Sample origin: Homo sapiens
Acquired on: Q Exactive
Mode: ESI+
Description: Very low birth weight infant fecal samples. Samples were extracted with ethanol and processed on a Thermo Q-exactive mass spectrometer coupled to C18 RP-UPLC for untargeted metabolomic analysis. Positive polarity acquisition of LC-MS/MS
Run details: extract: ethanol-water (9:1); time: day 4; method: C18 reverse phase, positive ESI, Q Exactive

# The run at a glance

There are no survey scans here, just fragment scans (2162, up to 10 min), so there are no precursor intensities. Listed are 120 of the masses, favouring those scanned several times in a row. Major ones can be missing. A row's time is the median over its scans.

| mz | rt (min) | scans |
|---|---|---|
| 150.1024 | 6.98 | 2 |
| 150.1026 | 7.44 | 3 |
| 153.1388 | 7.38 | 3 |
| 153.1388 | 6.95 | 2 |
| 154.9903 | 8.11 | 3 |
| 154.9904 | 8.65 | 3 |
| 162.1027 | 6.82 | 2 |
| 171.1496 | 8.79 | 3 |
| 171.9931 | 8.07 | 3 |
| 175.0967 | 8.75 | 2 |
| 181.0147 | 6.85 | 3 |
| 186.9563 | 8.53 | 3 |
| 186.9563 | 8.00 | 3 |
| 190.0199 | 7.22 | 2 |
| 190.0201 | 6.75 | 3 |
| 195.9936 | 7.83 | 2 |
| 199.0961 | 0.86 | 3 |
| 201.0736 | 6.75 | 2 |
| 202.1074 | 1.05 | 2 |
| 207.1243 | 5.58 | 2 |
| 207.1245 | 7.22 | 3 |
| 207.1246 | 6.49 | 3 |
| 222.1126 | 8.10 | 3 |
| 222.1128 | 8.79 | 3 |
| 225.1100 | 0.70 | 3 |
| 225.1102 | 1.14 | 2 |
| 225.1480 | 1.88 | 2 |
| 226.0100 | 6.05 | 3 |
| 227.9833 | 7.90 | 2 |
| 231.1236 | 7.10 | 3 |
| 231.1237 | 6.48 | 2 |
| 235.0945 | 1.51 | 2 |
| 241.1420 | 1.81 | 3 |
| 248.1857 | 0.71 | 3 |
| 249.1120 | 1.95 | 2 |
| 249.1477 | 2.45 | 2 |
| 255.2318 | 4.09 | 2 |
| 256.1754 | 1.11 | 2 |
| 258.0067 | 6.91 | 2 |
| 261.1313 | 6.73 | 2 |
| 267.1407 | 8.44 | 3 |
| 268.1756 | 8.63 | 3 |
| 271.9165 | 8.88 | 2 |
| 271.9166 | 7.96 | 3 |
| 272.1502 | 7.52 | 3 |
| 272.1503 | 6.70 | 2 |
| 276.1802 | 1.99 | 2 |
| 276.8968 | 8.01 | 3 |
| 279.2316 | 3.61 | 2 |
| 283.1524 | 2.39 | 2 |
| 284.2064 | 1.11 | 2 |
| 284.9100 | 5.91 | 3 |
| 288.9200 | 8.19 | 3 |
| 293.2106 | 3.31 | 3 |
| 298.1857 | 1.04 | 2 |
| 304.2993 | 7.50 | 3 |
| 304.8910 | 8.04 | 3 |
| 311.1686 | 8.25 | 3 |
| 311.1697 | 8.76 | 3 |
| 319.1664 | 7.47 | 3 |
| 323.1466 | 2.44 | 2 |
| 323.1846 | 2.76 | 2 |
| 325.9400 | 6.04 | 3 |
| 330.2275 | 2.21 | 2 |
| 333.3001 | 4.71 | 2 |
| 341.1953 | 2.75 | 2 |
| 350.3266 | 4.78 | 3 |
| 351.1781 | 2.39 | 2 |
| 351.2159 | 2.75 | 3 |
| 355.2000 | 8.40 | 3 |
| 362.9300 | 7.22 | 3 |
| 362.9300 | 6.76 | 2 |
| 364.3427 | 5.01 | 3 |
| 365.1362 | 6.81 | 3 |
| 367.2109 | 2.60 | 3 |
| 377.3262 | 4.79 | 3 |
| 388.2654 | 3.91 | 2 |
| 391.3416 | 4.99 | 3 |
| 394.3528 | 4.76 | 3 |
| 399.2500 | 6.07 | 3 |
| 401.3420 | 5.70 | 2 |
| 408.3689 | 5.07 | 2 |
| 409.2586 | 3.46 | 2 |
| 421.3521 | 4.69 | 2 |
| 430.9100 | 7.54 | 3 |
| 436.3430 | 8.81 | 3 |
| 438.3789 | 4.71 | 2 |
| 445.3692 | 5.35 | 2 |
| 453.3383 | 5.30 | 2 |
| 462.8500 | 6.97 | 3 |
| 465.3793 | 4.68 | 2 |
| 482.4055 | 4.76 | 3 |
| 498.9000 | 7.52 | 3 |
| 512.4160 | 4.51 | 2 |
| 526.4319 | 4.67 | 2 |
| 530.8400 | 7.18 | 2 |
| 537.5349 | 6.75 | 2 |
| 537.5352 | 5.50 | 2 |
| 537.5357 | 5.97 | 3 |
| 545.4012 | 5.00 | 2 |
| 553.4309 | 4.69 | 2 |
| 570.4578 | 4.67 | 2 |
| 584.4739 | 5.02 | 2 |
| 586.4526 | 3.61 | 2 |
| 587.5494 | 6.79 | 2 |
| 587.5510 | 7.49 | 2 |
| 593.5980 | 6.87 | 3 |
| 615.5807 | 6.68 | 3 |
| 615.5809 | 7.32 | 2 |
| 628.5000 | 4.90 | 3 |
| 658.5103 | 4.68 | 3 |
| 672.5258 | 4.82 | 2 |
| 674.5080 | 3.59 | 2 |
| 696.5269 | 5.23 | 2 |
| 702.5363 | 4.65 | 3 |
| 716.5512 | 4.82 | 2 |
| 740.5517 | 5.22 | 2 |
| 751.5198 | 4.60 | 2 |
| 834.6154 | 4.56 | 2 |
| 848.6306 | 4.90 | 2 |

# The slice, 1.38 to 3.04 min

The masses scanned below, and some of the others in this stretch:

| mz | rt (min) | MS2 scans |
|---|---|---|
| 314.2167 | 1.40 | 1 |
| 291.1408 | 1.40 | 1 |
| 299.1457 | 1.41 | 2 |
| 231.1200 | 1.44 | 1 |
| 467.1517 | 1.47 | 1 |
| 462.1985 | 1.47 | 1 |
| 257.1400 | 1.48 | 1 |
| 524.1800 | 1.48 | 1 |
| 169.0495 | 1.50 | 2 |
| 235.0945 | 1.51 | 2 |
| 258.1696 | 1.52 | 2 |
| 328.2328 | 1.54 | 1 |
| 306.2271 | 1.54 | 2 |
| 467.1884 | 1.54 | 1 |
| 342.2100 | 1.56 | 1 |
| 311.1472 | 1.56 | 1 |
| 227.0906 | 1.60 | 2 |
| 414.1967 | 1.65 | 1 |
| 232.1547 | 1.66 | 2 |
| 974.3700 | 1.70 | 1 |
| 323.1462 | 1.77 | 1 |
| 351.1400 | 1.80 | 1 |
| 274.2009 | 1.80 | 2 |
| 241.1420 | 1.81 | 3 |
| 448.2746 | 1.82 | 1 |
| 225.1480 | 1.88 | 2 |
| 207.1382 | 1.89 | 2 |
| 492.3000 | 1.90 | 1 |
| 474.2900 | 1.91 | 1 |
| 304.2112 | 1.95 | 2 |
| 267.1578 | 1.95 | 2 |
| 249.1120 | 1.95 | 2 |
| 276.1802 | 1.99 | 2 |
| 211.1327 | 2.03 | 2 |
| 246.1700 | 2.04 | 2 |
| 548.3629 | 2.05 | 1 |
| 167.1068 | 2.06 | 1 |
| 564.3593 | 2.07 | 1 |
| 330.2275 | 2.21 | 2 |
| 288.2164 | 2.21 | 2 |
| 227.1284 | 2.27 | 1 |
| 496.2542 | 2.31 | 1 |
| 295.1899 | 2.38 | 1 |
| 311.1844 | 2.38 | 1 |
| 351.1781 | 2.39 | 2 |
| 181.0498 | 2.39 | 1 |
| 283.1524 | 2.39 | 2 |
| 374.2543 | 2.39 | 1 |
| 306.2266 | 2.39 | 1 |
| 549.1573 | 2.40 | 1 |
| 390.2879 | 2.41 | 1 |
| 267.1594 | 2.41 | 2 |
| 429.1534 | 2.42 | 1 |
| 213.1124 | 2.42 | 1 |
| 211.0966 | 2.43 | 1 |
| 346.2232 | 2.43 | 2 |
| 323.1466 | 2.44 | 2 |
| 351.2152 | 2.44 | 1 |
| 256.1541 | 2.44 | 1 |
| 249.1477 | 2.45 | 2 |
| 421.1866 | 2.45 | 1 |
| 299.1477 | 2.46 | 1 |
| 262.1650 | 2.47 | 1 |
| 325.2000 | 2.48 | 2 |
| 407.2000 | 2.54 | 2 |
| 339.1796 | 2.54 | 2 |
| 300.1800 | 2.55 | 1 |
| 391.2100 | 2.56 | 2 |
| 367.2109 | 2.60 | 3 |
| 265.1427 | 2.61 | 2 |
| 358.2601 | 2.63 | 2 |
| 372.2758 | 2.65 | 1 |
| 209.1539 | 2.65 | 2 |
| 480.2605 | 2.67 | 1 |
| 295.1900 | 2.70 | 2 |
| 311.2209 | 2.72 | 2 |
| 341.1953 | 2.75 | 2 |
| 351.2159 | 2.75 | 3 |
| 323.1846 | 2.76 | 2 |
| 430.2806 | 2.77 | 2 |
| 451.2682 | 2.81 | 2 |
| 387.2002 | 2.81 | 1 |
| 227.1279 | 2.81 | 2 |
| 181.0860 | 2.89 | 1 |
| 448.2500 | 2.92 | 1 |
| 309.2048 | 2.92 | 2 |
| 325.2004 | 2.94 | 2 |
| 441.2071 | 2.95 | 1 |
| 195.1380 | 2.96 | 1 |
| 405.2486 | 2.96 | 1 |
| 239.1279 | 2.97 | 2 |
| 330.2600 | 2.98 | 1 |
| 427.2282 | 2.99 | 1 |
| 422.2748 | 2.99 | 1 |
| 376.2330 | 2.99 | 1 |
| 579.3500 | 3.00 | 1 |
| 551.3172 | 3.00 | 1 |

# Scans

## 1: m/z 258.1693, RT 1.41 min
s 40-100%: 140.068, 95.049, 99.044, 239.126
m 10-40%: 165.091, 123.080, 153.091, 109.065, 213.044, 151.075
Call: Tentative composition C13H24NO4+. This scan alone may not settle the call.
Annotated peaks: m/z 165.091 C10H13O2+; m/z 153.091 C9H13O2+; m/z 123.080 C8H11O+; m/z 109.065 C7H9O+; m/z 99.044 C5H7O2+; m/z 95.049 C6H7O+

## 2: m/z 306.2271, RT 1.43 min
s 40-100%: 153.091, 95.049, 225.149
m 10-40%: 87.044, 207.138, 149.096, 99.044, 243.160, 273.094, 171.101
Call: Tentative composition C15H32NO5+.
Annotated peaks: m/z 243.160 C13H23O4+; m/z 225.149 C13H21O3+; m/z 207.138 C13H19O2+; m/z 153.091 C9H13O2+; m/z 149.096 C10H13O+; m/z 99.044 C5H7O2+; m/z 95.049 C6H7O+; m/z 87.044 C4H7O2+

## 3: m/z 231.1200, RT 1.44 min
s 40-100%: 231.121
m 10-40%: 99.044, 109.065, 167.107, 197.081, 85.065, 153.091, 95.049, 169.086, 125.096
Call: [M+Na]+ of C9H20O5; a weak lead is COCCOCCOCCOCCO or something close to it. This ion alone may not settle the call.
Annotated peaks: m/z 231.121 precursor; m/z 153.091 C9H13O2+; m/z 125.096 C8H13O+; m/z 109.065 C7H9O+; m/z 99.044 C5H7O2+; m/z 95.049 C6H7O+; m/z 85.065 C5H9O+

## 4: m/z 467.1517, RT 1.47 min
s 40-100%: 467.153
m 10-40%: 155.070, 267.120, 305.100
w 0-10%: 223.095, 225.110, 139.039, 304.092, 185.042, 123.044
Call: Tentative composition C20H28NaO11+. This scan alone may not settle the call.
Chance of each structure for C20H28O11 [M+Na]+: C=CC1C(OC2OC(CO)C(O)C(O)C2O)OC=C(C(=O)OC)C1C=CCC(=O)OC, p=0.10; other, p=0.90
Annotated peaks: m/z 467.153 precursor; m/z 305.100 C14H18NaO6+; m/z 304.092 C14H17NaO6+•; m/z 267.120 C12H20NaO5+; m/z 225.110 C10H18NaO4+; m/z 185.042 C6H10NaO5+; m/z 155.070 C8H11O3+; m/z 139.039 C7H7O3+; m/z 123.044 C7H7O2+

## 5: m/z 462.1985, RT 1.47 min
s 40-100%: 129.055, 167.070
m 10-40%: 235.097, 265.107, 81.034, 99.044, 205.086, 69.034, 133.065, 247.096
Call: Likely formula C20H28O11 ([M+NH4]+, ion C20H32NO11+).
Annotated peaks: m/z 265.107 C14H17O5+; m/z 247.096 C14H15O4+; m/z 235.097 C13H15O4+; m/z 205.086 C12H13O3+; m/z 167.070 C9H11O3+; m/z 133.065 C9H9O+; m/z 129.055 C6H9O3+; m/z 99.044 C5H7O2+; m/z 81.034 C5H5O+; m/z 69.034 C4H5O+

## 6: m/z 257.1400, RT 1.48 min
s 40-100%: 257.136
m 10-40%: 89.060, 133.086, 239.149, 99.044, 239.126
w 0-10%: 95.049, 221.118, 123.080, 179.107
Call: Precursor loses 2 H2O to 221.118. Fragments with one fitting formula: 89.060 C4H9O2+. Possible markers: 89.060 (polyethylene glycol unit).

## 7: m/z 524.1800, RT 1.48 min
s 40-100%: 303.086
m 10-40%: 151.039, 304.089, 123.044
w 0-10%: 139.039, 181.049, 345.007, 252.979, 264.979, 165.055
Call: Likely formula C24H26O12 ([M+NH4]+, ion C24H30NO12+).
Annotated peaks: m/z 303.086 C16H15O6+; m/z 151.039 C8H7O3+; m/z 139.039 C7H7O3+; m/z 123.044 C7H7O2+

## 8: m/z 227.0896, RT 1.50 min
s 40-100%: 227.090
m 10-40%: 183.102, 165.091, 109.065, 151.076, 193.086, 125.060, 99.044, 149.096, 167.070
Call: Likely formula C9H16O5 ([M+Na]+, ion C9H16NaO5+). This ion alone may not settle the call.
Annotated peaks: m/z 227.090 precursor; m/z 167.070 C9H11O3+; m/z 151.076 C9H11O2+; m/z 125.060 C7H9O2+; m/z 109.065 C7H9O+; m/z 99.044 C5H7O2+

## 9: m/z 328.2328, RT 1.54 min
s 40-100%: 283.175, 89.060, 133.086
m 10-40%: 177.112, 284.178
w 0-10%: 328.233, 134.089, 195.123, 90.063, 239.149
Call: Tentatively CCOCCOCCOCCOCCOCCOCCO (C14H30O7, [M+NH4]+). Class: Organooxygen compounds.
Chance of each structure for C14H30O7 [M+NH4]+: CCOCCOCCOCCOCCOCCOCCO, p=0.63; other, p=0.37
Annotated peaks: m/z 328.233 precursor; m/z 283.175 C12H27O7+ (loss of C2H7N); m/z 195.123 C8H19O5+; m/z 177.112 C8H17O4+; m/z 133.086 C6H13O3+; m/z 89.060 C4H9O2+

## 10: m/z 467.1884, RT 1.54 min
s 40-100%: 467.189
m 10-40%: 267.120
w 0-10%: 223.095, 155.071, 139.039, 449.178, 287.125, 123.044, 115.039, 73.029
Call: Tentative composition C21H32NaO10+.
Annotated peaks: m/z 467.189 precursor; m/z 449.178 C21H30NaO9+ (loss of H2O); m/z 287.125 C15H20NaO4+; m/z 267.120 C12H20NaO5+; m/z 223.095 C10H16NaO4+; m/z 155.071 C8H11O3+; m/z 139.039 C7H7O3+; m/z 123.044 C7H7O2+; m/z 115.039 C5H7O3+; m/z 73.029 C3H5O2+

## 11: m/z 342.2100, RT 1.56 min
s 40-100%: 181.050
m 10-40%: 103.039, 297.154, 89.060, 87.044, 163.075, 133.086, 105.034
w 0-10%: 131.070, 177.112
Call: Likely formula C14H28O8 ([M+NH4]+, ion C14H32NO8+).
Chance of each structure for C14H28O8 [M+NH4]+: CCOC(=O)COCCOCCOCCOCCOCCO, p=0.12; other, p=0.88
Annotated peaks: m/z 297.154 C12H25O8+ (loss of C2H7N); m/z 181.050 C9H9O4+; m/z 177.112 C8H17O4+; m/z 163.075 C10H11O2+; m/z 133.086 C6H13O3+; m/z 131.070 C6H11O3+; m/z 105.034 C7H5O+; m/z 103.039 C4H7O3+; m/z 89.060 C4H9O2+; m/z 87.044 C4H7O2+

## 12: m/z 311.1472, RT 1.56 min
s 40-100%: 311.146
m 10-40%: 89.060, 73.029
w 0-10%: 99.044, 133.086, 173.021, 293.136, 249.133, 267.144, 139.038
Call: Likely formula C14H24O6 ([M+Na]+, ion C14H24NaO6+).
Annotated peaks: m/z 311.146 precursor; m/z 293.136 C14H22NaO5+ (loss of H2O); m/z 249.133 C11H21O6+ (loss of C3H3Na); m/z 139.038 C7H7O3+; m/z 133.086 C6H13O3+; m/z 99.044 C5H7O2+; m/z 89.060 C4H9O2+; m/z 73.029 C3H5O2+

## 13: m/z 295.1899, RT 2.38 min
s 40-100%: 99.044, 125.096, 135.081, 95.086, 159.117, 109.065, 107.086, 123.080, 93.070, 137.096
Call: Likely formula C17H26O4 ([M+H]+, ion C17H27O4+).
Annotated peaks: m/z 159.117 C12H15+; m/z 137.096 C9H13O+; m/z 135.081 C9H11O+; m/z 125.096 C8H13O+; m/z 123.080 C8H11O+; m/z 109.065 C7H9O+; m/z 107.086 C8H11+; m/z 99.044 C5H7O2+; m/z 95.086 C7H11+; m/z 93.070 C7H9+

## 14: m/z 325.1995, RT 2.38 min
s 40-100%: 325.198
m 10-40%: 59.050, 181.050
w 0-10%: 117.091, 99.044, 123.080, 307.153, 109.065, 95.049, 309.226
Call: Tentative formulas, best first: C18H29O5+ 0.72. Assuming C18H29O5+: assigned product ions: 181.050 C9H9O4+, 123.080 C8H11O+, 117.091 C6H13O2+, 109.065 C7H9O+, 99.044 C5H7O2+, 95.049 C6H7O+, 59.050 C3H7O+.

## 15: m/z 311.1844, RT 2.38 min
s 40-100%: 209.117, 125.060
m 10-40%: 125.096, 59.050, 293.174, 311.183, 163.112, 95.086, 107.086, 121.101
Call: Tentative composition C17H27O5+. This scan alone may not settle the call.
Annotated peaks: m/z 311.183 precursor; m/z 293.174 C17H25O4+ (loss of H2O); m/z 209.117 C12H17O3+; m/z 163.112 C11H15O+; m/z 125.096 C8H13O+; m/z 125.060 C7H9O2+; m/z 121.101 C9H13+; m/z 107.086 C8H11+; m/z 95.086 C7H11+; m/z 59.050 C3H7O+

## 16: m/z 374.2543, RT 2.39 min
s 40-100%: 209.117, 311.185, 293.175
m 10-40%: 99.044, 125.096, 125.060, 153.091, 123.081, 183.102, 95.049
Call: Likely formula C19H32O6 ([M+NH4]+, ion C19H36NO6+).
Annotated peaks: m/z 311.185 C17H27O5+; m/z 293.175 C17H25O4+; m/z 183.102 C10H15O3+; m/z 153.091 C9H13O2+; m/z 125.096 C8H13O+; m/z 125.060 C7H9O2+; m/z 123.081 C8H11O+; m/z 99.044 C5H7O2+; m/z 95.049 C6H7O+

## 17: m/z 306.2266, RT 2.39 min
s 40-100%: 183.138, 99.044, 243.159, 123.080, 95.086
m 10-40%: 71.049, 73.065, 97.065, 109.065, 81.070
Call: Tentative composition C15H32NO5+. This ion alone may not settle the call.
Annotated peaks: m/z 243.159 C13H23O4+; m/z 123.080 C8H11O+; m/z 109.065 C7H9O+; m/z 99.044 C5H7O2+; m/z 97.065 C6H9O+; m/z 95.086 C7H11+; m/z 81.070 C6H9+; m/z 73.065 C4H9O+; m/z 71.049 C4H7O+

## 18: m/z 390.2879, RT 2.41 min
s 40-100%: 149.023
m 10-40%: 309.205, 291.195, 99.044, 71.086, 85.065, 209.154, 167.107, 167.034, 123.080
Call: Tentative composition C20H40NO6+. This scan alone may not settle the call.
Annotated peaks: m/z 309.205 C18H29O4+; m/z 291.195 C18H27O3+; m/z 209.154 C13H21O2+; m/z 167.107 C10H15O2+; m/z 167.034 C8H7O4+; m/z 149.023 C8H5O3+; m/z 123.080 C8H11O+; m/z 99.044 C5H7O2+; m/z 85.065 C5H9O+; m/z 71.086 C5H11+

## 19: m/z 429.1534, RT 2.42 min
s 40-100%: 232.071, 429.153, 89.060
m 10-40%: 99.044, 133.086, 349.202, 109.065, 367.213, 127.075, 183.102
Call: [M+Na]+ of C21H26O8; a weak lead is COc1cc(C(O)C(CO)Oc2c(OC)cc(C=CCO)cc2OC)ccc1O or something close to it.
Chance of each structure for C21H26O8 [M+Na]+: COc1cc(C(O)C(CO)Oc2c(OC)cc(C=CCO)cc2OC)ccc1O, p=0.38; other, p=0.62
Annotated peaks: m/z 429.153 precursor; m/z 232.071 C11H13NaO4+•; m/z 183.102 C10H15O3+; m/z 133.086 C6H13O3+; m/z 127.075 C7H11O2+; m/z 109.065 C7H9O+; m/z 99.044 C5H7O2+; m/z 89.060 C4H9O2+

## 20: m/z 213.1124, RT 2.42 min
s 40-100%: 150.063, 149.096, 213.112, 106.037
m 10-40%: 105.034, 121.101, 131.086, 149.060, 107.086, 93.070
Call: Likely formula C11H16O4 ([M+H]+, ion C11H17O4+).
Annotated peaks: m/z 213.112 precursor; m/z 149.096 C10H13O+ (loss of CH2O2 + H2O); m/z 149.060 C9H9O2+; m/z 131.086 C10H11+; m/z 121.101 C9H13+ (loss of C2H4O4); m/z 107.086 C8H11+; m/z 105.034 C7H5O+; m/z 93.070 C7H9+

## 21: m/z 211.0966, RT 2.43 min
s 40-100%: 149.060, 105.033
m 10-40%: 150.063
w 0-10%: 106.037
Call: [M+H]+ of C11H14O4; a weak lead is 2-(2-Hydroxyethoxy)ethyl benzoate, O=C(OCCOCCO)c1ccccc1 or something close to it. Class: Benzene and substituted derivatives.
Chance of each structure for C11H14O4 [M+H]+: 2-(2-Hydroxyethoxy)ethyl benzoate, O=C(OCCOCCO)c1ccccc1, p=0.44; other, p=0.56
Annotated peaks: m/z 149.060 C9H9O2+ (loss of C2H6O2); m/z 105.033 C7H5O+

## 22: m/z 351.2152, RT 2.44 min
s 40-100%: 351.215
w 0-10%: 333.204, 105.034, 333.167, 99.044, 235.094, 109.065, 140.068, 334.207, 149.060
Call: Likely formula C18H32O5 ([M+Na]+, ion C18H32NaO5+).
Annotated peaks: m/z 351.215 precursor; m/z 333.204 C18H30NaO4+ (loss of H2O); m/z 235.094 C11H16NaO4+; m/z 149.060 C9H9O2+; m/z 109.065 C7H9O+; m/z 105.034 C7H5O+; m/z 99.044 C5H7O2+

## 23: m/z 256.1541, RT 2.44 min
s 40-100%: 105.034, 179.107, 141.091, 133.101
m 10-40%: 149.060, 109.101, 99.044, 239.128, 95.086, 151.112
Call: Likely formula C13H18O4 ([M+NH4]+, ion C13H22NO4+).
Annotated peaks: m/z 239.128 C13H19O4+ (loss of NH3); m/z 179.107 C11H15O2+ (loss of C2H7NO2); m/z 151.112 C10H15O+; m/z 141.091 C8H13O2+; m/z 133.101 C10H13+; m/z 109.101 C8H13+; m/z 105.034 C7H5O+; m/z 99.044 C5H7O2+; m/z 95.086 C7H11+

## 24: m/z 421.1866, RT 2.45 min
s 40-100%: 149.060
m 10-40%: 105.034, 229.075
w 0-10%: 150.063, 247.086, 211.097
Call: Tentative composition C22H29O8+.
Annotated peaks: m/z 211.097 C11H15O4+; m/z 149.060 C9H9O2+; m/z 105.034 C7H5O+

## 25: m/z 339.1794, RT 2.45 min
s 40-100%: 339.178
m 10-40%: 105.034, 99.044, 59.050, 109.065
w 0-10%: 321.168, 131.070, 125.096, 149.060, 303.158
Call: Tentative formulas, best first: C18H27O6+ 0.88. Assuming C18H27O6+: assigned product ions: 321.168 C18H25O5+, 303.158 C18H23O4+, 149.060 C9H9O2+, 131.070 C6H11O3+, 125.096 C8H13O+, 109.065 C7H9O+, 105.034 C7H5O+, 99.044 C5H7O2+, 59.050 C3H7O+. Precursor loses H2O to 321.168, 2 H2O to 303.158.

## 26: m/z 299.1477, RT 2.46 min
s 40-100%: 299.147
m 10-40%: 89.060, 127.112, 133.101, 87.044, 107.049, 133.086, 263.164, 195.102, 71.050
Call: Tentative composition C15H23O6+. This scan alone may not settle the call.
Annotated peaks: m/z 299.147 precursor; m/z 195.102 C11H15O3+; m/z 133.101 C10H13+; m/z 133.086 C6H13O3+; m/z 127.112 C8H15O+; m/z 107.049 C7H7O+; m/z 89.060 C4H9O2+; m/z 87.044 C4H7O2+; m/z 71.050 C4H7O+

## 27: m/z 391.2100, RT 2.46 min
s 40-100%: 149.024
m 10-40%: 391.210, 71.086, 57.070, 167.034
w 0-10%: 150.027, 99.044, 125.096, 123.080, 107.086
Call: Tentative composition C20H32NaO6+.
Annotated peaks: m/z 391.210 precursor; m/z 167.034 C8H7O4+; m/z 149.024 C8H5O3+; m/z 125.096 C8H13O+; m/z 99.044 C5H7O2+; m/z 71.086 C5H11+; m/z 57.070 C4H9+

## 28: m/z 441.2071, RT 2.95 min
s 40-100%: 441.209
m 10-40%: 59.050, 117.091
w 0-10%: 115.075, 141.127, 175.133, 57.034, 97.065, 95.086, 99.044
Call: Likely formula C20H34O9 ([M+Na]+, ion C20H34NaO9+). This scan alone may not settle the call.
Annotated peaks: m/z 441.209 precursor; m/z 175.133 C9H19O3+; m/z 141.127 C9H17O+; m/z 117.091 C6H13O2+; m/z 115.075 C6H11O2+; m/z 99.044 C5H7O2+; m/z 97.065 C6H9O+; m/z 95.086 C7H11+; m/z 59.050 C3H7O+; m/z 57.034 C3H5O+

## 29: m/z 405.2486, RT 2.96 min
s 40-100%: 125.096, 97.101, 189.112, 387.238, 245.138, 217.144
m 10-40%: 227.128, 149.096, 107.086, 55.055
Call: Tentative composition C20H37O8+.
Annotated peaks: m/z 387.238 C20H35O7+ (loss of H2O); m/z 245.138 C12H21O5+; m/z 227.128 C12H19O4+; m/z 217.144 C11H21O4+; m/z 189.112 C9H17O4+; m/z 149.096 C10H13O+; m/z 125.096 C8H13O+; m/z 107.086 C8H11+; m/z 97.101 C7H13+; m/z 55.055 C4H7+

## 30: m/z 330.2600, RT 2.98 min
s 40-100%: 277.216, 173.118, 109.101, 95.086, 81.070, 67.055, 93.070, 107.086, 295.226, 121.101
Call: Fragments with one fitting formula: 121.101 C9H13+, 109.101 C8H13+, 107.086 C8H11+, 95.086 C7H11+, 93.070 C7H9+, 81.070 C6H9+, 67.055 C5H7+.

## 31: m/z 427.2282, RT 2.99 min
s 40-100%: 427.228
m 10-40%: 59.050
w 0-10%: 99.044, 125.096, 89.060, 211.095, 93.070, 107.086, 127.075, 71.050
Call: Likely formula C20H36O8 ([M+Na]+, ion C20H36NaO8+).
Annotated peaks: m/z 427.228 precursor; m/z 211.095 C9H16NaO4+; m/z 127.075 C7H11O2+; m/z 125.096 C8H13O+; m/z 107.086 C8H11+; m/z 99.044 C5H7O2+; m/z 93.070 C7H9+; m/z 89.060 C4H9O2+; m/z 71.050 C4H7O+; m/z 59.050 C3H7O+

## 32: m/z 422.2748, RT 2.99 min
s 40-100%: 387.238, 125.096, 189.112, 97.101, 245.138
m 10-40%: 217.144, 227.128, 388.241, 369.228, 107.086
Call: Elutes with scan 31, and together they fit one molecule, C20H36O8, as [M+Na]+ there and [M+NH4]+ here. The ion is then C20H40NO8+.
Annotated peaks: m/z 387.238 C20H35O7+ (loss of H2O + NH3); m/z 369.228 C20H33O6+ (loss of 2 H2O + NH3); m/z 245.138 C12H21O5+; m/z 227.128 C12H19O4+; m/z 217.144 C11H21O4+; m/z 189.112 C9H17O4+; m/z 125.096 C8H13O+; m/z 107.086 C8H11+; m/z 97.101 C7H13+

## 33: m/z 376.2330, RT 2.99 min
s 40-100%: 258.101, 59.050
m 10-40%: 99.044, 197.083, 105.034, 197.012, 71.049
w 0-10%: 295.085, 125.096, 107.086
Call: The ion is C18H34NO7+. This scan alone may not settle the call.
Annotated peaks: m/z 197.083 C13H11NO+•; m/z 125.096 C8H13O+; m/z 107.086 C8H11+; m/z 105.034 C7H5O+; m/z 99.044 C5H7O2+; m/z 71.049 C4H7O+; m/z 59.050 C3H7O+

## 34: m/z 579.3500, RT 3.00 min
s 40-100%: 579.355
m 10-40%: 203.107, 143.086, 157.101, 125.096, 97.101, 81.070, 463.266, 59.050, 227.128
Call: Tentative formulas, best first: C30H52NaO9+ 0.14; C32H51O9+ 0.11. Fragments with one fitting formula: 157.101 C12H13+, 143.086 C11H11+, 97.101 C7H13+, 81.070 C6H9+, 59.050 C3H7O+.

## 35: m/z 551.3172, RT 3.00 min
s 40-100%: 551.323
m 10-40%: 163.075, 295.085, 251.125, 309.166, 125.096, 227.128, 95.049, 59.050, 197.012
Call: Fragments with one fitting formula: 59.050 C3H7O+.

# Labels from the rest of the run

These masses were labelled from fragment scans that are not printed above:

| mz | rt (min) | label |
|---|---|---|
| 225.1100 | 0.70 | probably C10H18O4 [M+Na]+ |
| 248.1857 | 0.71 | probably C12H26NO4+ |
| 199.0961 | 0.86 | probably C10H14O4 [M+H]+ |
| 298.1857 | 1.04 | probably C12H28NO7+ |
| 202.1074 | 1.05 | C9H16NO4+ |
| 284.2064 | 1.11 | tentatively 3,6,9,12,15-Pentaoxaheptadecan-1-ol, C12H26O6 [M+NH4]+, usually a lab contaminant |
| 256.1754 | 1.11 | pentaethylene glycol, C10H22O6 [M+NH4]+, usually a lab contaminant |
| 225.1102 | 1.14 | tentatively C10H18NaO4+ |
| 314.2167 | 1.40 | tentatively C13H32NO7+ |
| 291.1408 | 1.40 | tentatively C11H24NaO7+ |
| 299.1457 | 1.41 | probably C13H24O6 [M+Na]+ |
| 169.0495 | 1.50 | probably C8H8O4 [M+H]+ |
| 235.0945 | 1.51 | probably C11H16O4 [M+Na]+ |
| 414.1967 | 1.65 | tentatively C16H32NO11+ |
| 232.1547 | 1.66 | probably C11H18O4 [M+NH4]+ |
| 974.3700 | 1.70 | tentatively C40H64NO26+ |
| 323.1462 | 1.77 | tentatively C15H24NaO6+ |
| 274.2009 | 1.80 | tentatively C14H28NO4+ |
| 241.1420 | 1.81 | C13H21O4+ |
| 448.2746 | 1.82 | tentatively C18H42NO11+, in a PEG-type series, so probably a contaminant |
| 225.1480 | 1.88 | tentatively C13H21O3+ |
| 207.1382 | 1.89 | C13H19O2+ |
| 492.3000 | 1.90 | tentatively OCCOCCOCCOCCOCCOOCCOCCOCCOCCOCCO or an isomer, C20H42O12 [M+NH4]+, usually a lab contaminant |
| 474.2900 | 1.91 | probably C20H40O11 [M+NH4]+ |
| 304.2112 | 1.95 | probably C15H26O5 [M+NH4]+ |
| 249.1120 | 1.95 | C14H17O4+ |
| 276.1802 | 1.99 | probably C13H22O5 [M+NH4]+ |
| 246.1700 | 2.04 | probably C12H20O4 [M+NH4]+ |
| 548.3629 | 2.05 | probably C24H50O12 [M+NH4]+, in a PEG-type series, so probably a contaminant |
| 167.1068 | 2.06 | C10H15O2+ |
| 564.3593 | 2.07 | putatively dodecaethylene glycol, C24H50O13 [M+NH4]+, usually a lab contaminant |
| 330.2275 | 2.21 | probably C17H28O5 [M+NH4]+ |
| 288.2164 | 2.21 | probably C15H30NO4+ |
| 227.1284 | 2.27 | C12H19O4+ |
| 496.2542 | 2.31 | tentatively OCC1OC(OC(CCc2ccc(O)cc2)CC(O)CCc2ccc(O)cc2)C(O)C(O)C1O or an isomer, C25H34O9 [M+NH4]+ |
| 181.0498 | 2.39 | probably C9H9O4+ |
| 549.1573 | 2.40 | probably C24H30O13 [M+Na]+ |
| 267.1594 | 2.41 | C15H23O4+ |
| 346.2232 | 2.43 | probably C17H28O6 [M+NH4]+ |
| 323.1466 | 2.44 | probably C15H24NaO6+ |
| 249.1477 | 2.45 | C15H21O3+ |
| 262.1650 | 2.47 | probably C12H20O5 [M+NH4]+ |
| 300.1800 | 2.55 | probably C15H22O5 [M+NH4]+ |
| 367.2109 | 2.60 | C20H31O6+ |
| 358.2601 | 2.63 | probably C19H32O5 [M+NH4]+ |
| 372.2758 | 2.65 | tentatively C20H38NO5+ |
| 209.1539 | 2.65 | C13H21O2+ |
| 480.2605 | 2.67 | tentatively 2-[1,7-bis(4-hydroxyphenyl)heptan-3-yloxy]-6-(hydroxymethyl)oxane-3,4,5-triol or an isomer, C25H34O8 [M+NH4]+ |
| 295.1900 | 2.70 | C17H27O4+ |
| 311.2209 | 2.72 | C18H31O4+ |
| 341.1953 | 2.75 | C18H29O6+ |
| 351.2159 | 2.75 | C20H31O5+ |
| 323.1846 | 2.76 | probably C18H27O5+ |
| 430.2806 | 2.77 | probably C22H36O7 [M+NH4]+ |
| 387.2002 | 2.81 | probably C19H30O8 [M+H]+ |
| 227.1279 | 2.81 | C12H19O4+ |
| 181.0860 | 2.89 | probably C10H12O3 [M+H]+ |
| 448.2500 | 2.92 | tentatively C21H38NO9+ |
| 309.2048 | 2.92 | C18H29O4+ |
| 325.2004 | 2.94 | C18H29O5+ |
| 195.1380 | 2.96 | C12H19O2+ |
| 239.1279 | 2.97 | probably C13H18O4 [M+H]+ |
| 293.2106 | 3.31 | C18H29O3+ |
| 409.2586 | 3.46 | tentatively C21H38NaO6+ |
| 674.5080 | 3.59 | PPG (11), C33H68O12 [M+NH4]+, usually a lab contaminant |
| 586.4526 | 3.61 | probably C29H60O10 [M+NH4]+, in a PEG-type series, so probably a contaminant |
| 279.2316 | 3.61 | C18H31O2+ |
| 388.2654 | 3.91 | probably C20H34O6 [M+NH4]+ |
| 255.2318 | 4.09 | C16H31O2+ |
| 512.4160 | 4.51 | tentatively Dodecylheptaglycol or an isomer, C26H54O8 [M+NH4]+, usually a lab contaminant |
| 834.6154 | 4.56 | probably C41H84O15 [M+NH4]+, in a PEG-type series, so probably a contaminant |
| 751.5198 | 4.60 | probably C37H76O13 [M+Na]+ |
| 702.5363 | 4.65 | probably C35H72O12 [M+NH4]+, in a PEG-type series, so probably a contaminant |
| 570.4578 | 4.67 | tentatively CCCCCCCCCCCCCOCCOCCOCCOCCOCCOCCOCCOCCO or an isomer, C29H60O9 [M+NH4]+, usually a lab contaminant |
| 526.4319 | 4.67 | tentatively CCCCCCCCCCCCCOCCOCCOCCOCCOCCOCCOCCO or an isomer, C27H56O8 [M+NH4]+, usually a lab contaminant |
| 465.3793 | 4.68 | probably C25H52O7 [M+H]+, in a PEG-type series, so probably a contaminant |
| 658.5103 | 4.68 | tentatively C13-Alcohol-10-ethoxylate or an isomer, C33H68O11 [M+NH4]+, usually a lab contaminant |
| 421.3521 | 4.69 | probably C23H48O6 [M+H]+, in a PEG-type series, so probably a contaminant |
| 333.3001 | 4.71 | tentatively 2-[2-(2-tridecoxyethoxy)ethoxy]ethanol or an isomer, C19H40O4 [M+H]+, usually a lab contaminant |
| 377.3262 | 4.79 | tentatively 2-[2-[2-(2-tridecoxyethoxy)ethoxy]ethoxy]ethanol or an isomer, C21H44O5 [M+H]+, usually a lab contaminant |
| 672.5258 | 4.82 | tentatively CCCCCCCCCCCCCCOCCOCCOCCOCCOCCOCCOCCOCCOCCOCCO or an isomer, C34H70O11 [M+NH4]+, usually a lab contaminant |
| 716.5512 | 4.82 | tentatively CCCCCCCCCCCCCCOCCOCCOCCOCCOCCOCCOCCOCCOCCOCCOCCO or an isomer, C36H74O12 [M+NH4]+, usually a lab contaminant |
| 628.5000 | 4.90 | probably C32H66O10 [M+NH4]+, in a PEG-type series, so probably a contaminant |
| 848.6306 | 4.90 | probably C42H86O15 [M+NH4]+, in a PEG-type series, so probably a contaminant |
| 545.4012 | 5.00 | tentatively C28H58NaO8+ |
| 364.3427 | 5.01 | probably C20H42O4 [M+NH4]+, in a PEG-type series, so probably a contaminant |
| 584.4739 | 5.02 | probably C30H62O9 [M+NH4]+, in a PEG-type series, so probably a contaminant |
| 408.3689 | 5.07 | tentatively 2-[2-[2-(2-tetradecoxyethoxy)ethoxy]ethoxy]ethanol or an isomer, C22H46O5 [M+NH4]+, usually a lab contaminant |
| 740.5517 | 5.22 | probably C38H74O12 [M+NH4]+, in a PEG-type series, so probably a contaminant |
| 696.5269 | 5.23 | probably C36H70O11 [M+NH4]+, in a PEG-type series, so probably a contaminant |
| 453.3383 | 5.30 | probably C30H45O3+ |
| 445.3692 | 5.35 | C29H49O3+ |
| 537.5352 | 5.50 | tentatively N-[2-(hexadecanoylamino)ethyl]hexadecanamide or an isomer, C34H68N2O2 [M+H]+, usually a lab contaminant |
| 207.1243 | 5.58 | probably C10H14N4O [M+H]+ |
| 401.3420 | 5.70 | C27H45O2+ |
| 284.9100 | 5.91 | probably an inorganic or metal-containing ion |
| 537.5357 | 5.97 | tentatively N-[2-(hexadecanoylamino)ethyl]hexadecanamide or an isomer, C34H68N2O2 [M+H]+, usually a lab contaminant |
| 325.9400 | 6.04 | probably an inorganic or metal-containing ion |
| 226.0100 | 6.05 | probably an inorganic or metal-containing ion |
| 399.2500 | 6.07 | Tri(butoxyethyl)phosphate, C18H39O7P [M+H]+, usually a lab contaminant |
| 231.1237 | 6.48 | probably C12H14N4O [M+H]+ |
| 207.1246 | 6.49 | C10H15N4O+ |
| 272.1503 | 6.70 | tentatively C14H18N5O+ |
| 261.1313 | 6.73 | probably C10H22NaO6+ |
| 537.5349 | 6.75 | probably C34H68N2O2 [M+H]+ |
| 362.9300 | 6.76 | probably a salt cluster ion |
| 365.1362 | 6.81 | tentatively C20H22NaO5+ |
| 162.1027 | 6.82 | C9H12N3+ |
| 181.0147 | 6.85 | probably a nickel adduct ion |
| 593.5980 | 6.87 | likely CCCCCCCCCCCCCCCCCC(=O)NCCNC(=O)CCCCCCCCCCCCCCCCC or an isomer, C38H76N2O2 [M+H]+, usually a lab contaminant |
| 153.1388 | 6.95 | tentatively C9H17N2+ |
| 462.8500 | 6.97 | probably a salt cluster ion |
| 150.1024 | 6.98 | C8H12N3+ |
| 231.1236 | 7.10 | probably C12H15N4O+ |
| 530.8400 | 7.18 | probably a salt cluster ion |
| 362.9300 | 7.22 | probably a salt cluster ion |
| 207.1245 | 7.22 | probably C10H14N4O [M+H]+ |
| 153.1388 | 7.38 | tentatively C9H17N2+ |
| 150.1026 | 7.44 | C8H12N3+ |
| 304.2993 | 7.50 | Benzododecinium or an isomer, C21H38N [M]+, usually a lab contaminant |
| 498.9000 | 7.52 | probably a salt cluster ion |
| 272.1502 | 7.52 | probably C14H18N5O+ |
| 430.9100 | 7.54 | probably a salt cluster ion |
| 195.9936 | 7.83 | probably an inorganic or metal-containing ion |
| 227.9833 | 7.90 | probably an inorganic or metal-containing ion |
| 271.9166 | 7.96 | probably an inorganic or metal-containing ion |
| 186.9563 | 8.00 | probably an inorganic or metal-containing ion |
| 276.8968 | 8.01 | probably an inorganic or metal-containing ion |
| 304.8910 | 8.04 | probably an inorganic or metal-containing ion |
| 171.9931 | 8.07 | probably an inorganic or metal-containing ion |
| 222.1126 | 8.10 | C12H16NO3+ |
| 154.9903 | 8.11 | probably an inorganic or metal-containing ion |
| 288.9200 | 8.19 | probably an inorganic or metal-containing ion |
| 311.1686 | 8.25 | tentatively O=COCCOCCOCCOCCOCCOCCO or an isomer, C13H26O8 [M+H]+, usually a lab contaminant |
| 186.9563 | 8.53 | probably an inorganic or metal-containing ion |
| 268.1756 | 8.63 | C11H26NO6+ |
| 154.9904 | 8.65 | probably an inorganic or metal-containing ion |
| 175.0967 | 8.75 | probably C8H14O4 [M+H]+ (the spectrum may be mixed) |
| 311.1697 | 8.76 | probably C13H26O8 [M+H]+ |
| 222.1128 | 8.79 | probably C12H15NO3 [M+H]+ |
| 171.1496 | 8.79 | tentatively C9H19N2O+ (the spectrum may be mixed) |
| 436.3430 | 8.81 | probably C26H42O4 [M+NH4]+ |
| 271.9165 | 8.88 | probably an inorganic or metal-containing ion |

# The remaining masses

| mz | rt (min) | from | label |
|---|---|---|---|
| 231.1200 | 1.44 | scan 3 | tentatively COCCOCCOCCOCCO or an isomer, C9H20O5 [M+Na]+, usually a lab contaminant |
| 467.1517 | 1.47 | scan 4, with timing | probably [M+Na]+ of the molecule that gives 462.1985 (C20H28O11) |
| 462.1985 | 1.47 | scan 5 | probably C20H28O11 [M+NH4]+ |
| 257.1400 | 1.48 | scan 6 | unknown |
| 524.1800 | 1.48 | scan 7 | probably C24H26O12 [M+NH4]+ |
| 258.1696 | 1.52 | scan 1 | tentatively C13H24NO4+ |
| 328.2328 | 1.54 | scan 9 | tentatively CCOCCOCCOCCOCCOCCOCCO, C14H30O7 [M+NH4]+, usually a lab contaminant |
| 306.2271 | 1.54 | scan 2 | tentatively C15H32NO5+ |
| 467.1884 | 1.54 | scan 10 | tentatively C21H32NaO10+ |
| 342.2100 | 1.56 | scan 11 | probably C14H28O8 [M+NH4]+ |
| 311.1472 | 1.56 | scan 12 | probably C14H24O6 [M+Na]+ |
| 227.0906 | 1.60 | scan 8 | probably C9H16O5 [M+Na]+ |
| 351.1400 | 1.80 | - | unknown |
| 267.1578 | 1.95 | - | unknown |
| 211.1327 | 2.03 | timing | probably [M+H-H2O]+ of the molecule that gives 246.1700 (C12H20O4) |
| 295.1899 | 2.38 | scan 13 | probably C17H26O4 [M+H]+ |
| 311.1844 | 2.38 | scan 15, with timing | probably [M+H-H2O]+ of the molecule that gives 346.2232 (C17H28O6) |
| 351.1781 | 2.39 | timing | probably [M+Na]+ of the molecule that gives 346.2232 (C17H28O6) |
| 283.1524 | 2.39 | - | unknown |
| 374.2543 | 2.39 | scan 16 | probably C19H32O6 [M+NH4]+ |
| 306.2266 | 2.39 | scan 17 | tentatively C15H32NO5+ |
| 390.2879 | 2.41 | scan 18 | tentatively C20H40NO6+ |
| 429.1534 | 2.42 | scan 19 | tentatively COc1cc(C(O)C(CO)Oc2c(OC)cc(C=CCO)cc2OC)ccc1O or an isomer, C21H26O8 [M+Na]+ |
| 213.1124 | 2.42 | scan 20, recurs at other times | probably C11H16O4 [M+H]+ (perhaps background, or a peak's tail) |
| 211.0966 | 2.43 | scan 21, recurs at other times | tentatively 2-(2-Hydroxyethoxy)ethyl benzoate or an isomer, C11H14O4 [M+H]+, usually a lab contaminant (perhaps background, or a peak's tail) |
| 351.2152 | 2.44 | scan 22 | probably C18H32O5 [M+Na]+ |
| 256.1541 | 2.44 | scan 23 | probably C13H18O4 [M+NH4]+ |
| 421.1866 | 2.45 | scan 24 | tentatively C22H29O8+ |
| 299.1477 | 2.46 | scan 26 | tentatively C15H23O6+ |
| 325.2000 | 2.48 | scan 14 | unknown |
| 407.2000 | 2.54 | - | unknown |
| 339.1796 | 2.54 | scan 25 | unknown |
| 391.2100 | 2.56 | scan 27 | tentatively C20H32NaO6+ |
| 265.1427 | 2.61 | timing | probably [M+H-H2O]+ of the molecule that gives 300.1800 (C15H22O5) |
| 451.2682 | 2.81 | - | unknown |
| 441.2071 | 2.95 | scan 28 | probably C20H34O9 [M+Na]+ |
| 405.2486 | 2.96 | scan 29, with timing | probably [M+H]+ of the molecule that gives 427.2282 (C20H36O8) |
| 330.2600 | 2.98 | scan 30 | unknown |
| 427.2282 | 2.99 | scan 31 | probably C20H36O8 [M+Na]+ |
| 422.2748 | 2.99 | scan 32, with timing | probably [M+NH4]+ of the molecule that gives 427.2282 (C20H36O8) |
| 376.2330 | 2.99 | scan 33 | probably C18H34NO7+ |
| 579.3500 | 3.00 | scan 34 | unknown |
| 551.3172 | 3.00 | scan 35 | unknown |
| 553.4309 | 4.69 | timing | probably [M+H]+ of the molecule that gives 570.4578 (tentatively CCCCCCCCCCCCCOCCOCCOCCOCCOCCOCCOCCOCCO or an isomer), usually a lab contaminant |
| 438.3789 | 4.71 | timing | probably [M+NH4]+ of the molecule that gives 421.3521 (C23H48O6), in a PEG-type series, so probably a contaminant |
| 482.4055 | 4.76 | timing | probably [M+NH4]+ of the molecule that gives 465.3793 (C25H52O7), in a PEG-type series, so probably a contaminant |
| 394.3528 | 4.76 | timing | probably [M+NH4]+ of the molecule that gives 377.3262 (C21H44O5), usually a lab contaminant |
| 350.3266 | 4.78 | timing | probably [M+NH4]+ of the molecule that gives 333.3001 (tentatively 2-[2-(2-tridecoxyethoxy)ethoxy]ethanol or an isomer), usually a lab contaminant |
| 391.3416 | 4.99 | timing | probably [M+H]+ of the molecule that gives 408.3689 (C22H46O5), usually a lab contaminant |
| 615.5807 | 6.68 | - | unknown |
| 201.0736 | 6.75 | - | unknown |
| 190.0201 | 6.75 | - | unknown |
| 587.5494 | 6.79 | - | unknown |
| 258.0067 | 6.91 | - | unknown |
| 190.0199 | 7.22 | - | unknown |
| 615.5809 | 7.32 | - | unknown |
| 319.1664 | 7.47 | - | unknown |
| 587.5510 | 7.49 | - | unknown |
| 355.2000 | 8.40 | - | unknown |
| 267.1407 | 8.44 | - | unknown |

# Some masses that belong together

- At 1.47 min, 2 masses probably come from one molecule, C20H28O11: 462.1985 [M+NH4]+ and 467.1517 [M+Na]+.
- At 2.04 min, 2 masses probably come from one molecule, C12H20O4: 246.1700 [M+NH4]+ and 211.1327 [M+H-H2O]+.
- At 2.43 min, 3 masses probably come from one molecule, C17H28O6: 346.2232 [M+NH4]+, 351.1781 [M+Na]+ and 311.1844 [M+H-H2O]+.
- At 2.55 min, 2 masses probably come from one molecule, C15H22O5: 300.1800 [M+NH4]+ and 265.1427 [M+H-H2O]+.
- At 2.99 min, 3 masses probably come from one molecule, C20H36O8: 427.2282 [M+Na]+, 405.2486 [M+H]+ and 422.2748 [M+NH4]+.
- At 4.67 min, 2 masses probably come from one molecule, tentatively CCCCCCCCCCCCCOCCOCCOCCOCCOCCOCCOCCOCCO or an isomer (C29H60O9), usually a lab contaminant: 570.4578 [M+NH4]+ and 553.4309 [M+H]+.
- At 4.68 min, 2 masses probably come from one molecule, C25H52O7, in a PEG-type series, so probably a contaminant: 465.3793 [M+H]+ and 482.4055 [M+NH4]+.
- At 4.69 min, 2 masses probably come from one molecule, C23H48O6, in a PEG-type series, so probably a contaminant: 421.3521 [M+H]+ and 438.3789 [M+NH4]+.
- At 4.71 min, 2 masses probably come from one molecule, tentatively 2-[2-(2-tridecoxyethoxy)ethoxy]ethanol or an isomer (C19H40O4), usually a lab contaminant: 333.3001 [M+H]+ and 350.3266 [M+NH4]+.
- At 4.79 min, 2 masses probably come from one molecule, tentatively 2-[2-[2-(2-tridecoxyethoxy)ethoxy]ethoxy]ethanol or an isomer (C21H44O5), usually a lab contaminant: 377.3262 [M+H]+ and 394.3528 [M+NH4]+.
- At 5.07 min, 2 masses probably come from one molecule, tentatively 2-[2-[2-(2-tetradecoxyethoxy)ethoxy]ethoxy]ethanol or an isomer (C22H46O5), usually a lab contaminant: 408.3689 [M+NH4]+ and 391.3416 [M+H]+.